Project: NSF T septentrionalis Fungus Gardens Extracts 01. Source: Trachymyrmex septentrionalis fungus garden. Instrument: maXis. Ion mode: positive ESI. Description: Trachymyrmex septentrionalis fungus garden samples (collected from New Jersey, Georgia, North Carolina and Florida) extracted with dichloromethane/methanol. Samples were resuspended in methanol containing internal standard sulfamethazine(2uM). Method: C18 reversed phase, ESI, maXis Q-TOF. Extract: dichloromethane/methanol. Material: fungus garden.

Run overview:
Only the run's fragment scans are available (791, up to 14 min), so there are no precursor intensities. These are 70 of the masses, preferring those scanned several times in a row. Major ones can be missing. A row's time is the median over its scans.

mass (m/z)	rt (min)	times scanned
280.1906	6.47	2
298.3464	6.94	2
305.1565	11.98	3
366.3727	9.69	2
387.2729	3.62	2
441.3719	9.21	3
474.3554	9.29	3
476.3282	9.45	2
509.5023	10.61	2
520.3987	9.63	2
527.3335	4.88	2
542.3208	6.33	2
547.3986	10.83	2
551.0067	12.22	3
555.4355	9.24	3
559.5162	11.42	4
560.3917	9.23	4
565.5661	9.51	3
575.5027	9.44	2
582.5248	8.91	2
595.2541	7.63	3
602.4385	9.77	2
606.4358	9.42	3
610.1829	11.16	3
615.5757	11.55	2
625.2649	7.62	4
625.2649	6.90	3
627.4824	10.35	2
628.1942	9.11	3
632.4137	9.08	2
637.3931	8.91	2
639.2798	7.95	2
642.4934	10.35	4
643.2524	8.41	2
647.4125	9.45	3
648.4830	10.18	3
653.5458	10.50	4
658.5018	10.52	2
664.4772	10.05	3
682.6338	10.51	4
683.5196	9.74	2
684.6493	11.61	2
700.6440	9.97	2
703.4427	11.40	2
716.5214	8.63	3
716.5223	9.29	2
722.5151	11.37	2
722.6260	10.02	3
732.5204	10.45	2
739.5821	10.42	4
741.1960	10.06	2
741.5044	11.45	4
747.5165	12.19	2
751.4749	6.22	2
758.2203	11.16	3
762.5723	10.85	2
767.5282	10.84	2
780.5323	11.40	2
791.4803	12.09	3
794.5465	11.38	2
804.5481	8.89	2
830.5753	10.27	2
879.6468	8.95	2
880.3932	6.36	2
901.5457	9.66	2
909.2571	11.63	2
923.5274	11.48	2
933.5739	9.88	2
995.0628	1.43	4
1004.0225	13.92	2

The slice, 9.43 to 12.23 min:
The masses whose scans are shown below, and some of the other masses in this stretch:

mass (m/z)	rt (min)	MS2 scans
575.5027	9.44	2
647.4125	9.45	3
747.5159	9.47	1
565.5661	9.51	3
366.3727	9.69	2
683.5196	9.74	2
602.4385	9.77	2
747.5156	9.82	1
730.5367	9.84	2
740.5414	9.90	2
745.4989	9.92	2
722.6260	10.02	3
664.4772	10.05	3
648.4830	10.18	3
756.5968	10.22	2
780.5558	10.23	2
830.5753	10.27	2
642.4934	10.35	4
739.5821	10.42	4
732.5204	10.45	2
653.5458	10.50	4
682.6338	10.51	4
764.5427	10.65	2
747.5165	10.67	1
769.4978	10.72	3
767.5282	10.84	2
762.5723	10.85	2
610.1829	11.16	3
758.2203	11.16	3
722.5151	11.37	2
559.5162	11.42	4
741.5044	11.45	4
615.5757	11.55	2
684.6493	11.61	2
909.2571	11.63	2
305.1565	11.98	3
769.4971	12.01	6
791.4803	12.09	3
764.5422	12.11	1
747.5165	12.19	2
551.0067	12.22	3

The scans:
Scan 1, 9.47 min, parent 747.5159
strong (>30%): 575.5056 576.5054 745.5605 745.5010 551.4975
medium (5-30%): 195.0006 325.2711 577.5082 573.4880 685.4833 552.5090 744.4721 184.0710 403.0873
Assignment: Best ion formula, uncertain: C40H76O10P+.

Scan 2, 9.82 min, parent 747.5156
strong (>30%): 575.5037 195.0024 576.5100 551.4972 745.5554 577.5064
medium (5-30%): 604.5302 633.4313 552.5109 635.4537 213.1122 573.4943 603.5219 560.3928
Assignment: Best ion formula, uncertain: C40H76O10P+.
Peaks: 576.5100 = C37H68O4+•; 575.5037 = C37H67O4+; 213.1122 = C11H17O4+

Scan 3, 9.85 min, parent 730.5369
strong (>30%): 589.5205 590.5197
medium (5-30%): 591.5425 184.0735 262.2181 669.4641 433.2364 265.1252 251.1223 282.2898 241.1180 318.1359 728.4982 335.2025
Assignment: Ion formula C40H77NO8P+; adduct and structure open. Likely class: Glycerophospholipids.
Peaks: 589.5205 = C38H69O4+; 433.2364 = C21H38O7P+; 184.0735 = C5H15NO4P+

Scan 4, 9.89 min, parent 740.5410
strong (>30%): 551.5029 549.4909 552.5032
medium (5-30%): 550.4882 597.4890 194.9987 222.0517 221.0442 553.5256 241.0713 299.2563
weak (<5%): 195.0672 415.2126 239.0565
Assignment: [M+NH4]+ of PG 32:0, C38H75O10P (rule-based lipid annotation). Sum composition; the individual chains are not resolved.
Peaks: 551.5029 = C35H67O4+; 299.2563 = C18H35O3+; 241.0713 = C11H13O6+; 222.0517 = C7H13NO5P+; 221.0442 = C11H9O5+

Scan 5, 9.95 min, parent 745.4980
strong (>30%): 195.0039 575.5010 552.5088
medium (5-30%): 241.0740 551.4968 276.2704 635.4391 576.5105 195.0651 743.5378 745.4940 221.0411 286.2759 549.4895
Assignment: Best ion formula, uncertain: C38H75NaO10P+. Likely class: Glycerophospholipids.
Peaks: 549.4895 = C35H65O4+; 195.0651 = C10H11O4+

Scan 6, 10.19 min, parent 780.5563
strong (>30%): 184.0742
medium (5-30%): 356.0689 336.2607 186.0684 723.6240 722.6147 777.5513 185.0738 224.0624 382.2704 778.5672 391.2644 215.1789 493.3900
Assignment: [M+H]+ of PC 36:5, C44H78NO8P (rule-based lipid annotation). Sum composition; the individual chains are not resolved.
Peaks: 493.3900 = C30H53O5+; 391.2644 = C27H35O2+; 382.2704 = C18H41NO5P+; 215.1789 = C16H23+

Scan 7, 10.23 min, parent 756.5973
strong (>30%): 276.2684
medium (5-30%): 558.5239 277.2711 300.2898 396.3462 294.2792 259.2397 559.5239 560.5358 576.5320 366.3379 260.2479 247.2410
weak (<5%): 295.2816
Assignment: Ion C43H82NO9+, likely [M+H]+ of C43H81NO9; structure open. Likely class: Sphingolipids.
Peaks: 576.5320 = C37H70NO3+; 559.5239 = C41H67+; 558.5239 = C37H68NO2+; 396.3462 = C24H46NO3+; 366.3379 = C23H44NO2+; 300.2898 = C18H38NO2+; 294.2792 = C19H36NO+; 276.2684 = C19H34N+; 247.2410 = C18H31+

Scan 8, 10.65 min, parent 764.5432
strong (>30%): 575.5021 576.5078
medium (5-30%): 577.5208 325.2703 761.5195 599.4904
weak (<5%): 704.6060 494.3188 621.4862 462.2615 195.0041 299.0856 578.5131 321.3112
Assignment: [M+NH4]+ of PG 34:2, C40H75O10P (rule-based lipid annotation).
Peaks: 621.4862 = C34H70O7P+; 577.5208 = C37H69O4+; 575.5021 = C37H67O4+

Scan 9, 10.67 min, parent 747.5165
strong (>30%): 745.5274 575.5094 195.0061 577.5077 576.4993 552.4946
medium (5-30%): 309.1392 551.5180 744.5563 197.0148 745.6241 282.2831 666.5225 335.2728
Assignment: Best ion formula, uncertain: C40H76O10P+. This scan alone may not settle the call.

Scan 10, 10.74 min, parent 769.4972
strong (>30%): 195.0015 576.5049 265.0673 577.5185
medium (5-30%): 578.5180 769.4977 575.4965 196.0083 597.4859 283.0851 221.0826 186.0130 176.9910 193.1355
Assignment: Ion formula C40H75NaO10P+; adduct and structure open. Likely class: Glycerophospholipids.

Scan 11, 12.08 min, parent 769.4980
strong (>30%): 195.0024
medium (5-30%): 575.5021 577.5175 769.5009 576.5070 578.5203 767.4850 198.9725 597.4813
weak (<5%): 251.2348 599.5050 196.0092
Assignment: Ion C40H75NaO10P+, likely [M+Na]+ of C40H75O10P; structure open. Likely class: Glycerophospholipids.
Peaks: 769.5009 = C40H75NaO10P+ (precursor); 195.0024 = C3H9NaO6P+

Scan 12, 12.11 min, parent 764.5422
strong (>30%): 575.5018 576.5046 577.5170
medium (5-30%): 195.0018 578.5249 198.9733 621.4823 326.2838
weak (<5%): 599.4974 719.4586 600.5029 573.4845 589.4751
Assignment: phosphatidylglycerol (or its isomer BMP); PG 34:2; C40H75O10P; [M+NH4]+.
Peaks: 621.4823 = C34H70O7P+; 578.5249 = C33H73NO4P+; 577.5170 = C37H69O4+; 575.5018 = C37H67O4+; 326.2838 = C23H36N+

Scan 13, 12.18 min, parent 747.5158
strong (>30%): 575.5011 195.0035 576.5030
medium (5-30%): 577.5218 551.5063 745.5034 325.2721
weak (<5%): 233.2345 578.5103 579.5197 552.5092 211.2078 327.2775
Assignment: Best ion formula, uncertain: C40H76O10P+.
Peaks: 575.5011 = C37H67O4+; 325.2721 = C20H37O3+

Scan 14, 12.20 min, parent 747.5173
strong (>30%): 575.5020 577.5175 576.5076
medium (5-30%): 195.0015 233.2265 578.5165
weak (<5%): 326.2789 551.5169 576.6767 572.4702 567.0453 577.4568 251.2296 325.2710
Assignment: Ion C40H76O10P+, likely [M+H]+ of C40H75O10P; structure open. Likely class: Glycerophospholipids.
Peaks: 577.5175 = C37H69O4+; 575.5020 = C37H67O4+; 551.5169 = C39H67O+; 233.2265 = C17H29+

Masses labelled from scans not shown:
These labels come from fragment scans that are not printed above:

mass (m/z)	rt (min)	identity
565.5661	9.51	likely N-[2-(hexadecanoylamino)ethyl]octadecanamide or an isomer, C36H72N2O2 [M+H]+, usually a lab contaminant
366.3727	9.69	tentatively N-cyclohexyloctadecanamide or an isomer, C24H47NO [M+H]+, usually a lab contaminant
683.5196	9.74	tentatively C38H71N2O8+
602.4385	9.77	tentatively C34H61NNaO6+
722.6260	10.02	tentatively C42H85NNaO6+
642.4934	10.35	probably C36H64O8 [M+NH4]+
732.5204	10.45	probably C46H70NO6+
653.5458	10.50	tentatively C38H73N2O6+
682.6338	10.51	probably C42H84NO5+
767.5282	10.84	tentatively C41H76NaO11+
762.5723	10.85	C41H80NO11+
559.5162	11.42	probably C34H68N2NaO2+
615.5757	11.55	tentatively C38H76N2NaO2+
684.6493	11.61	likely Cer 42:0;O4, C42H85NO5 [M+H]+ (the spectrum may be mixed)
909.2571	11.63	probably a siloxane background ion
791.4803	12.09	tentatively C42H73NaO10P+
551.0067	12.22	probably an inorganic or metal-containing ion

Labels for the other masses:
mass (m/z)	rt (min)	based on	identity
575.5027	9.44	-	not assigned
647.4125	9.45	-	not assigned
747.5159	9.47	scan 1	tentatively C40H76O10P+
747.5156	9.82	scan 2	tentatively C40H76O10P+
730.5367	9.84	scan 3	C40H77NO8P+
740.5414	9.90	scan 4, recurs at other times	PG 32:0 or its isomer BMP, C38H75O10P [M+NH4]+ (perhaps background, or a peak's tail)
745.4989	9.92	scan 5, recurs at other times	tentatively C38H75NaO10P+ (perhaps background, or a peak's tail)
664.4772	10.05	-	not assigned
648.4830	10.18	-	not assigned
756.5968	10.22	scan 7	probably C43H81NO9 [M+H]+
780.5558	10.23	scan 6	PC 36:5, C44H78NO8P [M+H]+
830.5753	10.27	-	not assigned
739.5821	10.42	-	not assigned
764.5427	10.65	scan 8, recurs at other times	PG 34:2 or its isomer BMP, C40H75O10P [M+NH4]+ (perhaps background, or a peak's tail)
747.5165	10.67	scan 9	tentatively C40H76O10P+
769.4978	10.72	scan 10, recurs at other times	C40H75NaO10P+ (perhaps background, or a peak's tail)
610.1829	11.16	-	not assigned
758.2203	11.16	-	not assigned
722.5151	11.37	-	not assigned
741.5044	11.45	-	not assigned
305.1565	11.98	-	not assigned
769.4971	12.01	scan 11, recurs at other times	probably C40H75O10P [M+Na]+ (perhaps background, or a peak's tail)
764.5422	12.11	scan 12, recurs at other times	PG 34:2 or its isomer BMP, C40H75O10P [M+NH4]+ (perhaps background, or a peak's tail)
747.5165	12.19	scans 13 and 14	probably C40H75O10P [M+H]+